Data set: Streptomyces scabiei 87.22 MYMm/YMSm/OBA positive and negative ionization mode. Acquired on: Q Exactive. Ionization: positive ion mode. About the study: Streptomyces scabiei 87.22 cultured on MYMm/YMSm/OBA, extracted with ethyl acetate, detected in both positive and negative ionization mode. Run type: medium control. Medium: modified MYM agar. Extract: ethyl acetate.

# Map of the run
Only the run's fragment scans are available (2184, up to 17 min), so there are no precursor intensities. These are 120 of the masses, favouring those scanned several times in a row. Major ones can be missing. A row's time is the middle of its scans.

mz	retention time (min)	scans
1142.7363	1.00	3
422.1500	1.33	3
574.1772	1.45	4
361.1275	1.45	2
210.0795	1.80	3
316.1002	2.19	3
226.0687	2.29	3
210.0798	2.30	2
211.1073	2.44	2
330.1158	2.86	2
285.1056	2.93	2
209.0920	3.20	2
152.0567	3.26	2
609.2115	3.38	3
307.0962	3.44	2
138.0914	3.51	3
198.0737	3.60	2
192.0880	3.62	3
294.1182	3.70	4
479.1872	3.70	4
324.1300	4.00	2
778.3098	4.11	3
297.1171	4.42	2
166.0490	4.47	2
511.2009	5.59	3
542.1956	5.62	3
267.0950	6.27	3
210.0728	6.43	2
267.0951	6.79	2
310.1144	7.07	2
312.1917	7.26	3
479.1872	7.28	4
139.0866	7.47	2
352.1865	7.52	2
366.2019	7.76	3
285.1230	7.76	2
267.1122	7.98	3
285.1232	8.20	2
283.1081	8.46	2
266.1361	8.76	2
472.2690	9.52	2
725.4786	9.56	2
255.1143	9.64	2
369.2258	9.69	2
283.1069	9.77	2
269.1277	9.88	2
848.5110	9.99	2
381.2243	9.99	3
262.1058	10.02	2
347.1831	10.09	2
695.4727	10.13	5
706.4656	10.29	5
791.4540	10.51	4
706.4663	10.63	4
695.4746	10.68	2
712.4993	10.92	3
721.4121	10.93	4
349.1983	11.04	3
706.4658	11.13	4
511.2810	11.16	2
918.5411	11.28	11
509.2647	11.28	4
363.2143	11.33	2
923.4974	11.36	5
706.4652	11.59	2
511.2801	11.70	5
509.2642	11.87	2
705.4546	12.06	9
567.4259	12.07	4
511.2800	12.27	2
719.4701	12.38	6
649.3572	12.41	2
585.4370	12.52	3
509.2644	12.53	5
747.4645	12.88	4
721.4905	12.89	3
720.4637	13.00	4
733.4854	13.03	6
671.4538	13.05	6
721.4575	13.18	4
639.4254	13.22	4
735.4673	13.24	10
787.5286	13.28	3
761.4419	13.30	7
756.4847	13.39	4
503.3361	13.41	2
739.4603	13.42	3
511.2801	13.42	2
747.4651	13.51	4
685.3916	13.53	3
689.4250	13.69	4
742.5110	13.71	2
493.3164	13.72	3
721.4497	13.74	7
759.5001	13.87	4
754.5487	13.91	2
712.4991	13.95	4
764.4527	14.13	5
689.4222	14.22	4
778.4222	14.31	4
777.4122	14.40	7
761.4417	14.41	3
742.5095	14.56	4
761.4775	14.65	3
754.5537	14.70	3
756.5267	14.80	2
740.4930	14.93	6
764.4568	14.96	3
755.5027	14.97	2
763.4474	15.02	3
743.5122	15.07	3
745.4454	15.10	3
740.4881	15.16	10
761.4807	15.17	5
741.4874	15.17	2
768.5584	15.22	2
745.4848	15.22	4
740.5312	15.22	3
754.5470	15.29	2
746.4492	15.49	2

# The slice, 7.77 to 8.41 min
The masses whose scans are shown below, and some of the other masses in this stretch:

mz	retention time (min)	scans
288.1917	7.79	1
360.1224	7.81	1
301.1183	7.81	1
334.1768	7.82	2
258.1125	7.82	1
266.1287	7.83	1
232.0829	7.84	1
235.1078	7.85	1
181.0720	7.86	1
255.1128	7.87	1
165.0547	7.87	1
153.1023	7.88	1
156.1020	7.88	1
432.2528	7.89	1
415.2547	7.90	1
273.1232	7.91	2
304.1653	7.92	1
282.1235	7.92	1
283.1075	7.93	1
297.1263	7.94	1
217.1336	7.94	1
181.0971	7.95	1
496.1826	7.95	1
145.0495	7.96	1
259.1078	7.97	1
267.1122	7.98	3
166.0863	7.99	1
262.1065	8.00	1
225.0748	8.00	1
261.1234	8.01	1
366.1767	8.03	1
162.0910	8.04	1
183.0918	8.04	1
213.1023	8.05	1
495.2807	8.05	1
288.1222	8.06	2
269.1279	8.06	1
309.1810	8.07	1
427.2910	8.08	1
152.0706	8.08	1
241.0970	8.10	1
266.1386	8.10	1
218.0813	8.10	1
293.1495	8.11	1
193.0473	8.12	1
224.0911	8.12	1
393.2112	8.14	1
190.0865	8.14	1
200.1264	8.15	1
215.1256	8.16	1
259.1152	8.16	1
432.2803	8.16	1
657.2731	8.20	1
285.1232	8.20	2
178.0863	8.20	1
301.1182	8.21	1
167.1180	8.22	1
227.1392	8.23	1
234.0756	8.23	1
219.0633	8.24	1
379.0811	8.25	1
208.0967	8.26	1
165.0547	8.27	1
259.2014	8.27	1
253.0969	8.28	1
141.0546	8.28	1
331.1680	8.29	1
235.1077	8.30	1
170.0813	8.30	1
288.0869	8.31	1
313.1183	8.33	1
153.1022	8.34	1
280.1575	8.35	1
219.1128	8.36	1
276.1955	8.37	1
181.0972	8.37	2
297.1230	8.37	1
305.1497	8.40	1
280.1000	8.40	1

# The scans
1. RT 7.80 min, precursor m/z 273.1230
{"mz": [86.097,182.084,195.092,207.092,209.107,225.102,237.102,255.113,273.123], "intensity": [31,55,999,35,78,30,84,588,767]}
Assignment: Ion C15H17N2O3+, likely [M+H]+ of C15H16N2O3; structure open. Class: Harmala alkaloids.
Possible structures for C15H16N2O3 [M+H]+ (probability):
  37% 4-(9H-Pyrido[3,4-b]indol-1-yl)-1,2,4-butanetriol, OCC(O)CC(O)c1nccc2c1[nH]c1ccccc12
  63% not listed
Annotated peaks:
  195.092 = C13H11N2+ (C2H6O3 lost)
  209.107 = C14H13N2+ (CH2O2 + H2O lost)
  237.102 = C15H13N2O+ (2 H2O lost)
  255.113 = C15H15N2O2+ (H2O lost)
  273.123 = C15H17N2O3+ precursor

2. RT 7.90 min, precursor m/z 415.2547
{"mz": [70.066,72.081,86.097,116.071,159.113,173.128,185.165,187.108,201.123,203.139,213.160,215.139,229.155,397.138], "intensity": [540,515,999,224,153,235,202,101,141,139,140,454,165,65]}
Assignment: Ion C19H35N4O6+, likely [M+H]+ of C19H34N4O6; structure open.
Annotated peaks:
  70.066 = C4H8N+
  72.081 = C4H10N+
  86.097 = C5H12N+
  116.071 = C5H10NO2+
  159.113 = C7H15N2O2+
  173.128 = C8H17N2O2+
  185.165 = C10H21N2O+
  187.108 = C8H15N2O3+
  201.123 = C9H17N2O3+
  203.139 = C9H19N2O3+
  213.160 = C11H21N2O2+
  215.139 = C10H19N2O3+
  229.155 = C11H21N2O3+ (C8H14N2O3 lost)

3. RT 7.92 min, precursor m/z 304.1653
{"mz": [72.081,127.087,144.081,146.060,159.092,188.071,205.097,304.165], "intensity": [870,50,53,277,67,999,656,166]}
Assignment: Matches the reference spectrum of Val-trp. Formula C16H21N3O3, ion [M+H]+, structure CC(C)C(N)C(=O)NC(Cc1c[nH]c2ccccc12)C(=O)O. (Organic acids and derivatives > Carboxylic acids and derivatives).
Annotated peaks:
  72.081 = C4H10N+ valine immonium
  127.087 = C6H11N2O+ (C10H11NO2 lost)
  144.081 = C10H10N+ (C6H12N2O3 lost)
  146.060 = C9H8NO+ (C7H14N2O2 lost)
  159.092 = C10H11N2+ tryptophan immonium
  188.071 = C11H10NO2+ (C5H12N2O lost)
  205.097 = C11H13N2O2+ (C5H9NO lost)
  304.165 = C16H22N3O3+ precursor

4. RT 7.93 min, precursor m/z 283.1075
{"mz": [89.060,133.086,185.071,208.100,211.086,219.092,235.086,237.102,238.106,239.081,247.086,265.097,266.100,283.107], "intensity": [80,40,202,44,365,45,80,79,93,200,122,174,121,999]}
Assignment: Ion C16H15N2O3+, likely [M+H]+ of C16H14N2O3; structure open. Class: Harmala alkaloids.
Annotated peaks:
  185.071 = C11H9N2O+ (C5H6O2 lost)
  208.100 = C14H12N2+•
  211.086 = C13H11N2O+ (C3H4O2 lost)
  219.092 = C15H11N2+ (CH2O2 + H2O lost)
  235.086 = C15H11N2O+ (CH4O2 lost)
  237.102 = C15H13N2O+ (CH2O2 lost)
  239.081 = C14H11N2O2+ (C2H4O lost)
  247.086 = C16H11N2O+ (2 H2O lost)
  265.097 = C16H13N2O2+ (H2O lost)
  283.107 = C16H15N2O3+ precursor

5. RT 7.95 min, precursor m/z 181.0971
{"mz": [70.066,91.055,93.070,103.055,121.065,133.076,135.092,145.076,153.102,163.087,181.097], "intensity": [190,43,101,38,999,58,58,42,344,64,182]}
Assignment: The ion is C9H13N2O2+.
Annotated peaks:
  70.066 = C4H8N+ (C5H5NO2 lost)
  91.055 = C7H7+ (C2H6N2O2 lost)
  93.070 = C7H9+ (C2H4N2O2 lost)
  121.065 = C8H9O+ (CH4N2O lost)
  133.076 = C8H9N2+ (CH4O2 lost)
  135.092 = C8H11N2+ (CH2O2 lost)
  145.076 = C9H9N2+ (2 H2O lost)
  153.102 = C8H13N2O+ (CO lost)
  163.087 = C9H11N2O+ (H2O lost)
  181.097 = C9H13N2O2+ precursor

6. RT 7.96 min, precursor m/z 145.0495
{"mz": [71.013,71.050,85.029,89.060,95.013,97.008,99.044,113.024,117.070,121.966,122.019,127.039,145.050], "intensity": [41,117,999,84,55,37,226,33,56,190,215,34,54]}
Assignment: The ion is C6H9O4+.
Annotated peaks:
  71.013 = C3H3O2+ (C3H6O2 lost)
  71.050 = C4H7O+ (C2H2O3 lost)
  85.029 = C4H5O2+ (C2H4O2 lost)
  89.060 = C4H9O2+ (C2O2 lost)
  95.013 = C5H3O2+
  99.044 = C5H7O2+ (CH2O2 lost)
  145.050 = C6H9O4+ precursor

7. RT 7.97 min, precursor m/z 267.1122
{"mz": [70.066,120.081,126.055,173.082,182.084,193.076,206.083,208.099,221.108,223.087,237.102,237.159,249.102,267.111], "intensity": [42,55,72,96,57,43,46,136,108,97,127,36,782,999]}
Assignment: Likely calcium adduct ion: CaC10H19N4O2+.

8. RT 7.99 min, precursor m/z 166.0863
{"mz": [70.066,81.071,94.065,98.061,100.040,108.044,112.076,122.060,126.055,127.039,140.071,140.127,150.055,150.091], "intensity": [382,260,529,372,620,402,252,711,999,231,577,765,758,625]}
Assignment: The ion is C9H12NO2+.
Annotated peaks:
  70.066 = C4H8N+ (C5H4O2 lost)
  81.071 = C6H9+ (C3H3NO2 lost)
  94.065 = C6H8N+ (C3H4O2 lost)
  98.061 = C5H8NO+ (C4H4O lost)
  100.040 = C4H6NO2+ (C5H6 lost)
  108.044 = C6H6NO+ (C3H6O lost)
  112.076 = C6H10NO+ (C3H2O lost)
  122.060 = C7H8NO+ (C2H4O lost)
  126.055 = C6H8NO2+ (C3H4 lost)
  140.071 = C7H10NO2+ (C2H2 lost)
  150.055 = C8H8NO2+ (CH4 lost)

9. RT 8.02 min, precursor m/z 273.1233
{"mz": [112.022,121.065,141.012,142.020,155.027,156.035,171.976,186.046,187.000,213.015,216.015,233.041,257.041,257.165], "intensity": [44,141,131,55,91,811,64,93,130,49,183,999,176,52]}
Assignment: The ion is C15H17N2O3+. A better scan would help confirm this. Much of the strong signal is not assigned to this ion.

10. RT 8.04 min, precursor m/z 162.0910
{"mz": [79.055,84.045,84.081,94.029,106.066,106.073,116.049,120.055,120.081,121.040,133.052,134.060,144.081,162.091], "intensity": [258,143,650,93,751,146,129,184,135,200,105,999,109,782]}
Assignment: Best ion formula, uncertain: C10H12NO+.
Annotated peaks:
  79.055 = C6H7+ (C4H5NO lost)
  84.045 = C4H6NO+ (C6H6 lost)
  94.029 = C5H4NO+ (C5H8 lost)
  106.066 = C7H8N+ (C3H4O lost)
  116.049 = C8H6N+ (C2H6O lost)
  120.081 = C8H10N+ (C2H2O lost)
  133.052 = C8H7NO+•
  134.060 = C8H8NO+ (C2H4 lost)
  144.081 = C10H10N+ (H2O lost)
  162.091 = C10H12NO+ precursor

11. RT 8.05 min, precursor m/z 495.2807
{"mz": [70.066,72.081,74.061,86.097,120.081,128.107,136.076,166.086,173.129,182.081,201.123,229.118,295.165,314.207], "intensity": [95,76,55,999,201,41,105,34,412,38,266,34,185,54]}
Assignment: Ion C24H39N4O7+, likely [M+H]+ of C24H38N4O7; structure open. Class: Polypeptides.
Possible structures for C24H38N4O7 [M+H]+ (probability):
  6% CCC(C)C(NC(=O)C(N)CO)C(=O)NC(C(=O)NC(Cc1ccc(O)cc1)C(=O)O)C(C)CC (in silico)
  4% CCC(C)C(NC(=O)C(N)CO)C(=O)NC(CC(C)C)C(=O)NC(Cc1ccc(O)cc1)C(=O)O (in silico)
  90% not listed
Annotated peaks:
  70.066 = C4H8N+
  72.081 = C4H10N+
  74.061 = C3H8NO+
  86.097 = C5H12N+
  120.081 = C8H10N+
  128.107 = C7H14NO+
  136.076 = C8H10NO+
  173.129 = C8H17N2O2+
  201.123 = C9H17N2O3+
  295.165 = C15H23N2O4+
  314.207 = C15H28N3O4+ (C9H11NO3 lost)

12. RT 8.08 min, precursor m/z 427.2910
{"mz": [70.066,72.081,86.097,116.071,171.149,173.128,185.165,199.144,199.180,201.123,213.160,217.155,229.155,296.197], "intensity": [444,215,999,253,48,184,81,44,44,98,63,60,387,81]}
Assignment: Ion C21H39N4O5+, likely [M+H]+ of C21H38N4O5; structure open.
Annotated peaks:
  70.066 = C4H8N+
  72.081 = C4H10N+
  86.097 = C5H12N+
  116.071 = C5H10NO2+
  171.149 = C9H19N2O+
  173.128 = C8H17N2O2+
  185.165 = C10H21N2O+
  199.144 = C10H19N2O2+
  199.180 = C11H23N2O+
  201.123 = C9H17N2O3+
  213.160 = C11H21N2O2+
  217.155 = C10H21N2O3+
  229.155 = C11H21N2O3+ (C10H18N2O2 lost)
  296.197 = C15H26N3O3+ (C6H13NO2 lost)

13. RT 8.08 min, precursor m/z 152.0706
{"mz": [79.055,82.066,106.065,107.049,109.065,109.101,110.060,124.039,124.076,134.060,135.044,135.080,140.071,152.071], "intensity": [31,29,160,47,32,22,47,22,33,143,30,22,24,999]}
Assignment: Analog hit: 3,4-dihydroxyphenylglycol | OCC(O)c1ccc(O)c(O)c1 | [M+H-H2O]+ | delta -0.9840 | +HN -O. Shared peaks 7, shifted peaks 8. That gives C8H10NO2+. Treat the relationship as a lead only.
Annotated peaks:
  79.055 = C6H7+ (C2H3NO2 lost)
  82.066 = C5H8N+ (C3H2O2 lost)
  106.065 = C7H8N+ (CH2O2 lost)
  107.049 = C7H7O+ (CH3NO lost)
  110.060 = C6H8NO+ (C2H2O lost)
  124.076 = C7H10NO+ (CO lost)
  134.060 = C8H8NO+ (H2O lost)
  135.044 = C8H7O2+ (NH3 lost)
  152.071 = C8H10NO2+ precursor

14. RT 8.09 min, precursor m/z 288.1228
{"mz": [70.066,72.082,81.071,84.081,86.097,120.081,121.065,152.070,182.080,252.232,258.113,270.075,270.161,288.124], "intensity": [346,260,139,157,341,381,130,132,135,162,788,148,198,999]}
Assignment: Precursor loses CH2O to 258.113. Fragments with one fitting formula: 121.065 C8H9O+, 120.081 C8H10N+, 86.097 C5H12N+, 84.081 C5H10N+.

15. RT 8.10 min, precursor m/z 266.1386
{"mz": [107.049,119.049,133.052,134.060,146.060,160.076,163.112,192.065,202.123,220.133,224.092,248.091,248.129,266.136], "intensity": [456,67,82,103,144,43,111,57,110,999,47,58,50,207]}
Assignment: The ion is C14H20NO4+. Class: Organooxygen compounds.
Annotated peaks:
  107.049 = C7H7O+ (C7H13NO3 lost)
  119.049 = C8H7O+ (C6H13NO3 lost)
  134.060 = C8H8NO+ (C6H12O3 lost)
  146.060 = C9H8NO+ (C5H12O3 lost)
  160.076 = C10H10NO+ (C4H10O3 lost)
  163.112 = C11H15O+ (C3H5NO3 lost)
  192.065 = C10H10NO3+ (C4H10O lost)
  202.123 = C13H16NO+ (CH2O2 + H2O lost)
  220.133 = C13H18NO2+ (CH2O2 lost)
  224.092 = C11H14NO4+ (C3H6 lost)
  248.129 = C14H18NO3+ (H2O lost)
  266.136 = C14H20NO4+ precursor

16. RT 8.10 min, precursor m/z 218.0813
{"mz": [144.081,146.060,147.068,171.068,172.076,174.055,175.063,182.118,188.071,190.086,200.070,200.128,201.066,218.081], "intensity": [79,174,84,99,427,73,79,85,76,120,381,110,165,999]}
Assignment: Ion C12H12NO3+, likely [M+H]+ of C12H11NO3; structure open.
Annotated peaks:
  144.081 = C10H10N+ (C2H2O3 lost)
  146.060 = C9H8NO+ (C3H4O2 lost)
  147.068 = C9H9NO+•
  171.068 = C11H9NO+•
  172.076 = C11H10NO+ (CH2O2 lost)
  174.055 = C10H8NO2+ (C2H4O lost)
  175.063 = C10H9NO2+•
  188.071 = C11H10NO2+ (CH2O lost)
  190.086 = C11H12NO2+ (CO lost)
  200.070 = C12H10NO2+ (H2O lost)
  218.081 = C12H12NO3+ precursor

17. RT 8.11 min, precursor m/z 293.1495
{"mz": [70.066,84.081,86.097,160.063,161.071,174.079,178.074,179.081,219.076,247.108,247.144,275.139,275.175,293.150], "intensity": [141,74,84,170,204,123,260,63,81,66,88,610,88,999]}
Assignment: Ion C15H21N2O4+, likely [M+H]+ of C15H20N2O4; structure open.
Annotated peaks:
  70.066 = C4H8N+
  84.081 = C5H10N+
  86.097 = C5H12N+
  160.063 = C9H8N2O+•
  161.071 = C9H9N2O+ (C6H12O3 lost)
  174.079 = C10H10N2O+•
  178.074 = C9H10N2O2+•
  179.081 = C9H11N2O2+ (C6H10O2 lost)
  219.076 = C11H11N2O3+ (C4H10O lost)
  247.108 = C13H15N2O3+ (C2H6O lost)
  247.144 = C14H19N2O2+ (CH2O2 lost)
  275.139 = C15H19N2O3+ (H2O lost)
  293.150 = C15H21N2O4+ precursor

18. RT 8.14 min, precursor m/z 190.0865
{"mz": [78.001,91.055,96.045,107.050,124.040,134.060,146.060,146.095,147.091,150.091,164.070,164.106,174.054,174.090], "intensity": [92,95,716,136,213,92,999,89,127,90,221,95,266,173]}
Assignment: The ion is C11H12NO2+.
Annotated peaks:
  91.055 = C7H7+ (C4H5NO2 lost)
  96.045 = C5H6NO+ (C6H6O lost)
  107.050 = C7H7O+ (C4H5NO lost)
  124.040 = C6H6NO2+ (C5H6 lost)
  134.060 = C8H8NO+ (C3H4O lost)
  146.060 = C9H8NO+ (C2H4O lost)
  164.070 = C9H10NO2+ (C2H2 lost)
  174.054 = C10H8NO2+ (CH4 lost)

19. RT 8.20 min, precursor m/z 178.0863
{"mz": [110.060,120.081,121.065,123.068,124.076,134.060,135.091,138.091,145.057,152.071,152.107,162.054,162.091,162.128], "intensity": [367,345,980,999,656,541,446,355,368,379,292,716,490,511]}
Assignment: The ion is C10H12NO2+.
Annotated peaks:
  110.060 = C6H8NO+ (C4H4O lost)
  120.081 = C8H10N+ (C2H2O2 lost)
  121.065 = C8H9O+ (C2H3NO lost)
  123.068 = C7H9NO+•
  124.076 = C7H10NO+ (C3H2O lost)
  134.060 = C8H8NO+ (C2H4O lost)
  152.071 = C8H10NO2+ (C2H2 lost)
  162.054 = C9H8NO2+ (CH4 lost)

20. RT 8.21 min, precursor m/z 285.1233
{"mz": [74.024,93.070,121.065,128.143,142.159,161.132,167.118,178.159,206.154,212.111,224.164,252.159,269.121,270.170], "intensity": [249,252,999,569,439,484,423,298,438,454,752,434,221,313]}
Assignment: Best ion formula, uncertain: C16H17N2O3+. A better scan would help confirm this.

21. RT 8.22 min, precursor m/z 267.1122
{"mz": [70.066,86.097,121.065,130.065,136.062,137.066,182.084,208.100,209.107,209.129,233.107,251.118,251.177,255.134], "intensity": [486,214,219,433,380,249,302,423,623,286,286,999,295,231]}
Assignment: Likely calcium adduct ion: CaC10H19N4O2+.

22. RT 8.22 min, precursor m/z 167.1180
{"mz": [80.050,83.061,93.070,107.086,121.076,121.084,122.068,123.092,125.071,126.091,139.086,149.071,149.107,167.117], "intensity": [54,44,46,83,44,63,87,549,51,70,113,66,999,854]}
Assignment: The ion is C9H15N2O+.
Annotated peaks:
  80.050 = C5H6N+ (C4H9NO lost)
  83.061 = C4H7N2+ (C5H8O lost)
  93.070 = C7H9+ (C2H6N2O lost)
  107.086 = C8H11+ (CH4N2O lost)
  121.076 = C7H9N2+ (C2H6O lost)
  123.092 = C7H11N2+ (C2H4O lost)
  125.071 = C6H9N2O+ (C3H6 lost)
  126.091 = C7H12NO+ (C2H3N lost)
  139.086 = C7H11N2O+ (C2H4 lost)
  149.107 = C9H13N2+ (H2O lost)
  167.117 = C9H15N2O+ precursor

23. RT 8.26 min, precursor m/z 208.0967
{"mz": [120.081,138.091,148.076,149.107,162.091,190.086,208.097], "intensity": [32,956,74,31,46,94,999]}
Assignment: The ion is C11H14NO3+.
Annotated peaks:
  138.091 = C8H12NO+ (C3H2O2 lost)
  148.076 = C9H10NO+ (C2H4O2 lost)
  162.091 = C10H12NO+ (CH2O2 lost)
  190.086 = C11H12NO2+ (H2O lost)
  208.097 = C11H14NO3+ precursor

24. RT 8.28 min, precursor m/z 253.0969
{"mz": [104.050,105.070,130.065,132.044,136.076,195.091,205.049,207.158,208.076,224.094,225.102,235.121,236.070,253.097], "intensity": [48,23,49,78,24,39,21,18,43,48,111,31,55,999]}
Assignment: Ion C15H13N2O2+, likely [M+H]+ of C15H12N2O2; structure open.
Annotated peaks:
  104.050 = C7H6N+ (C8H7NO2 lost)
  105.070 = C8H9+ (C7H4N2O2 lost)
  130.065 = C9H8N+ (C6H5NO2 lost)
  132.044 = C8H6NO+ (C7H7NO lost)
  195.091 = C13H11N2+ (C2H2O2 lost)
  208.076 = C14H10NO+ (CH3NO lost)
  224.094 = C14H12N2O+•
  225.102 = C14H13N2O+ (CO lost)
  236.070 = C15H10NO2+ (NH3 lost)
  253.097 = C15H13N2O2+ precursor

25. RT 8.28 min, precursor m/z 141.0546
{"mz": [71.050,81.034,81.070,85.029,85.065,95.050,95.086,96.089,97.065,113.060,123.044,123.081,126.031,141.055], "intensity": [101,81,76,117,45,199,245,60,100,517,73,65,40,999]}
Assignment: The ion is C7H9O3+.
Annotated peaks:
  71.050 = C4H7O+ (C3H2O2 lost)
  81.034 = C5H5O+ (C2H4O2 lost)
  85.029 = C4H5O2+ (C3H4O lost)
  85.065 = C5H9O+ (C2O2 lost)
  95.050 = C6H7O+ (CH2O2 lost)
  97.065 = C6H9O+ (CO2 lost)
  113.060 = C6H9O2+ (CO lost)
  123.044 = C7H7O2+ (H2O lost)
  141.055 = C7H9O3+ precursor

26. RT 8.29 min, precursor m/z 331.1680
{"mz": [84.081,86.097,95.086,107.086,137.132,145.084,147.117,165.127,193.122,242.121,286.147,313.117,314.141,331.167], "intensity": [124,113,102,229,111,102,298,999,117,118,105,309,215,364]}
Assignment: The ion is C15H27N2O4S+.
Annotated peaks:
  84.081 = C5H10N+
  86.097 = C5H12N+
  95.086 = C7H11+
  107.086 = C8H11+
  137.132 = C10H17+ (C5H10N2O4S lost)
  147.117 = C11H15+ (C4H12N2O4S lost)
  165.127 = C11H17O+ (C4H10N2O3S lost)
  193.122 = C12H17O2+ (C3H10N2O2S lost)
  242.121 = C12H20NO2S+ (C3H7NO2 lost)
  286.147 = C14H24NO3S+ (CH3NO lost)
  331.167 = C15H27N2O4S+ precursor

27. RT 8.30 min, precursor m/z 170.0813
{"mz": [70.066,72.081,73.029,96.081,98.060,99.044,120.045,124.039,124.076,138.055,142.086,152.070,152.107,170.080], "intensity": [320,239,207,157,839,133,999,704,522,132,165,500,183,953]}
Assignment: The ion is C8H12NO3+.
Annotated peaks:
  70.066 = C4H8N+ (C4H4O3 lost)
  72.081 = C4H10N+ (C4H2O3 lost)
  73.029 = C3H5O2+ (C5H7NO lost)
  96.081 = C6H10N+ (C2H2O3 lost)
  98.060 = C5H8NO+ (C3H4O2 lost)
  99.044 = C5H7O2+ (C3H5NO lost)
  120.045 = C7H6NO+
  124.039 = C6H6NO2+ (C2H6O lost)
  124.076 = C7H10NO+ (CH2O2 lost)
  138.055 = C7H8NO2+ (CH4O lost)
  142.086 = C7H12NO2+ (CO lost)
  152.070 = C8H10NO2+ (H2O lost)
  170.080 = C8H12NO3+ precursor

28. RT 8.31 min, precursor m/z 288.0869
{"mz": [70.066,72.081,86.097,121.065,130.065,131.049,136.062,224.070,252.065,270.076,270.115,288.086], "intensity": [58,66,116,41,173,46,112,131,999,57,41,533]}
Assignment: The ion is C15H14NO5+.
Annotated peaks:
  70.066 = C4H8N+
  121.065 = C8H9O+ (C7H5NO4 lost)
  130.065 = C9H8N+ (C6H6O5 lost)
  131.049 = C9H7O+ (C6H7NO4 lost)
  224.070 = C14H10NO2+ (CH2O2 + H2O lost)
  252.065 = C15H10NO3+ (2 H2O lost)
  270.076 = C15H12NO4+ (H2O lost)
  288.086 = C15H14NO5+ precursor

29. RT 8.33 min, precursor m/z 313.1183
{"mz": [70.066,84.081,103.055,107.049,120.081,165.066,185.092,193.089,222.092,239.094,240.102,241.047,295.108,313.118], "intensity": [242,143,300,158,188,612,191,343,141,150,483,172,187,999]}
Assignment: Best ion formula, uncertain: C17H17N2O4+.
Annotated peaks:
  70.066 = C4H8N+
  84.081 = C5H10N+
  103.055 = C8H7+
  107.049 = C7H7O+
  120.081 = C8H10N+ (C9H7NO4 lost)
  165.066 = C8H9N2O2+ (C9H8O2 lost)
  193.089 = C14H11N+•
  222.092 = C15H12NO+ (C2H5NO3 lost)
  239.094 = C15H13NO2+•
  240.102 = C15H14NO2+ (C2H3NO2 lost)
  295.108 = C17H15N2O3+ (H2O lost)
  313.118 = C17H17N2O4+ precursor

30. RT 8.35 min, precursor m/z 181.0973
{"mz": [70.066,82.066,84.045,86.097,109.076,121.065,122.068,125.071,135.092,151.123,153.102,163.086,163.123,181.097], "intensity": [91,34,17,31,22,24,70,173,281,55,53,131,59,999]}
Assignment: The ion is C9H13N2O2+.
Annotated peaks:
  70.066 = C4H8N+ (C5H5NO2 lost)
  82.066 = C5H8N+ (C4H5NO2 lost)
  84.045 = C4H6NO+ (C5H7NO lost)
  109.076 = C6H9N2+ (C3H4O2 lost)
  121.065 = C8H9O+ (CH4N2O lost)
  125.071 = C6H9N2O+ (C3H4O lost)
  135.092 = C8H11N2+ (CH2O2 lost)
  153.102 = C8H13N2O+ (CO lost)
  163.086 = C9H11N2O+ (H2O lost)
  181.097 = C9H13N2O2+ precursor

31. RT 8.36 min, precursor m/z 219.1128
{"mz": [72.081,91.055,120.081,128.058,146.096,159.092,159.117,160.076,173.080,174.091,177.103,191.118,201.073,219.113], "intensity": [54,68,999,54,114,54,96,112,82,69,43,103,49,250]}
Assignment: Ion C12H15N2O2+, likely [M+H]+ of C12H14N2O2; structure open. Class: Carboxylic acids and derivatives.
Possible structures for C12H14N2O2 [M+H]+ (probability):
  11% Cyclo(L-Phe-Ala), CC1NC(=O)C(Cc2ccccc2)NC1=O
  89% not listed
Annotated peaks:
  72.081 = C4H10N+ (C8H5NO2 lost)
  91.055 = C7H7+ (C5H8N2O2 lost)
  120.081 = C8H10N+ (C4H5NO2 lost)
  146.096 = C10H12N+ (C2H3NO2 lost)
  159.092 = C10H11N2+ (C2H4O2 lost)
  160.076 = C10H10NO+ (C2H5NO lost)
  174.091 = C11H12NO+ (CH3NO lost)
  177.103 = C10H13N2O+ (C2H2O lost)
  191.118 = C11H15N2O+ (CO lost)
  219.113 = C12H15N2O2+ precursor

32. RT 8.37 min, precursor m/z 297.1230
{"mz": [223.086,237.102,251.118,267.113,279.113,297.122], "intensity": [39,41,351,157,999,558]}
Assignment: Ion C17H17N2O3+, likely [M+H]+ of C17H16N2O3; structure open.
Annotated peaks:
  237.102 = C15H13N2O+ (C2H4O2 lost)
  251.118 = C16H15N2O+ (CH2O2 lost)
  267.113 = C16H15N2O2+ (CH2O lost)
  279.113 = C17H15N2O2+ (H2O lost)
  297.122 = C17H17N2O3+ precursor

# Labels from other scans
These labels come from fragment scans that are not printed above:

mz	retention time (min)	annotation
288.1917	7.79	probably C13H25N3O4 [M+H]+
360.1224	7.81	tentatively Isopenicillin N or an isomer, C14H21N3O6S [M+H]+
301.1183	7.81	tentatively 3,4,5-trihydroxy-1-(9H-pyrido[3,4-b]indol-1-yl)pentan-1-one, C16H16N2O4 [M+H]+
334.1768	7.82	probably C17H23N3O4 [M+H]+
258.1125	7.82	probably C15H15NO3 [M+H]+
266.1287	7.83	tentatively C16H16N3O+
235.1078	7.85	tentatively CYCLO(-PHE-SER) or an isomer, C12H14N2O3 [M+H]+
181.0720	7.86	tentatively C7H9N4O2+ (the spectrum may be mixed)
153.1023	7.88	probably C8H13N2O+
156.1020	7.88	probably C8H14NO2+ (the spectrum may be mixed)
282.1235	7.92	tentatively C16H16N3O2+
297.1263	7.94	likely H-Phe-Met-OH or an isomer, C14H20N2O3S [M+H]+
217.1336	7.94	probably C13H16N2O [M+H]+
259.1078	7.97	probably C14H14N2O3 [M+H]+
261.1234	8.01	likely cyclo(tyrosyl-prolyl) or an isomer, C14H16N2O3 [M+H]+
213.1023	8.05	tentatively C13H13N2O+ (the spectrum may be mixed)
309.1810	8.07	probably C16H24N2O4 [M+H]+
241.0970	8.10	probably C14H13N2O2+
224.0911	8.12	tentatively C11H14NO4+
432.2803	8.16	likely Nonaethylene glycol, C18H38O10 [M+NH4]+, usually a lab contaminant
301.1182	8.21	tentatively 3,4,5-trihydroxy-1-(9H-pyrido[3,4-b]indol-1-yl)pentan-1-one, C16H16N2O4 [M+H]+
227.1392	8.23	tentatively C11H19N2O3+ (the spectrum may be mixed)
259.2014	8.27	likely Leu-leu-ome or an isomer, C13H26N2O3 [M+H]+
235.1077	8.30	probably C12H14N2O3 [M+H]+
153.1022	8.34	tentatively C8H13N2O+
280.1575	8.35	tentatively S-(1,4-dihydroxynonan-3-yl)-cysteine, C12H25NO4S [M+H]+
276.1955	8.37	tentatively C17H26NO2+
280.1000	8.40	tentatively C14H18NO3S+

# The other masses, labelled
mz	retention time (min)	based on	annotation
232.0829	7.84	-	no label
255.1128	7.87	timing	probably [M+H-H2O]+ of the molecule that gives 273.1232 (C15H16N2O3)
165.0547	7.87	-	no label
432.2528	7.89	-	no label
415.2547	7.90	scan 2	probably C19H34N4O6 [M+H]+
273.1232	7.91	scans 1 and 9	probably C15H16N2O3 [M+H]+
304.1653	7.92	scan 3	putatively Val-trp, C16H21N3O3 [M+H]+
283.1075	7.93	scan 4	probably C16H14N2O3 [M+H]+
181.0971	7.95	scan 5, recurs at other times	C9H13N2O2+ (perhaps background, or a peak's tail)
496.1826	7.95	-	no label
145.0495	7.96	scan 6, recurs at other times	C6H9O4+ (perhaps background, or a peak's tail)
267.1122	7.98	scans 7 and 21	probably a calcium adduct ion
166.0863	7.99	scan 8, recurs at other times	C9H12NO2+ (perhaps background, or a peak's tail)
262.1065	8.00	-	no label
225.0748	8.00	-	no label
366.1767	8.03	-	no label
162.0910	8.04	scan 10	tentatively C10H12NO+
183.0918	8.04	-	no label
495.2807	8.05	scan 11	probably C24H38N4O7 [M+H]+
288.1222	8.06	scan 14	no label
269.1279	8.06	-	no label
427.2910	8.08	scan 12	probably C21H38N4O5 [M+H]+
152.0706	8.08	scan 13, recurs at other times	C8H10NO2+ (perhaps background, or a peak's tail)
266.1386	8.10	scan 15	C14H20NO4+
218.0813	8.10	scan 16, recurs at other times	probably C12H11NO3 [M+H]+ (perhaps background, or a peak's tail)
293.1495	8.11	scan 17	probably C15H20N2O4 [M+H]+
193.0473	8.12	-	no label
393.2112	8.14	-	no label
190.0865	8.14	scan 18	C11H12NO2+
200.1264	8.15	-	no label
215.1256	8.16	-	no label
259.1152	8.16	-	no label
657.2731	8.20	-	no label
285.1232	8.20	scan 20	tentatively C16H17N2O3+
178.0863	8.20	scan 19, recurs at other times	C10H12NO2+ (perhaps background, or a peak's tail)
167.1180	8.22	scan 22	C9H15N2O+
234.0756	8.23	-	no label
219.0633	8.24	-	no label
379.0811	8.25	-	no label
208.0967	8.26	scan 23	C11H14NO3+
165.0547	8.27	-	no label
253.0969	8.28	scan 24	probably C15H12N2O2 [M+H]+
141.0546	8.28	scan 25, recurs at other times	C7H9O3+ (perhaps background, or a peak's tail)
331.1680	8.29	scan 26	C15H27N2O4S+
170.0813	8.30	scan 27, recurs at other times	C8H12NO3+ (perhaps background, or a peak's tail)
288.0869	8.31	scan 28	C15H14NO5+
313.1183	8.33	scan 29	tentatively C17H17N2O4+
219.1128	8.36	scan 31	probably C12H14N2O2 [M+H]+
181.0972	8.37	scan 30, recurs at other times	C9H13N2O2+ (perhaps background, or a peak's tail)
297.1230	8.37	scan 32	probably C17H16N2O3 [M+H]+
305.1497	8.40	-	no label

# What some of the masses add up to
- At 7.91 min, 2 masses probably come from one molecule, C15H16N2O3: 273.1232 [M+H]+ and 255.1128 [M+H-H2O]+.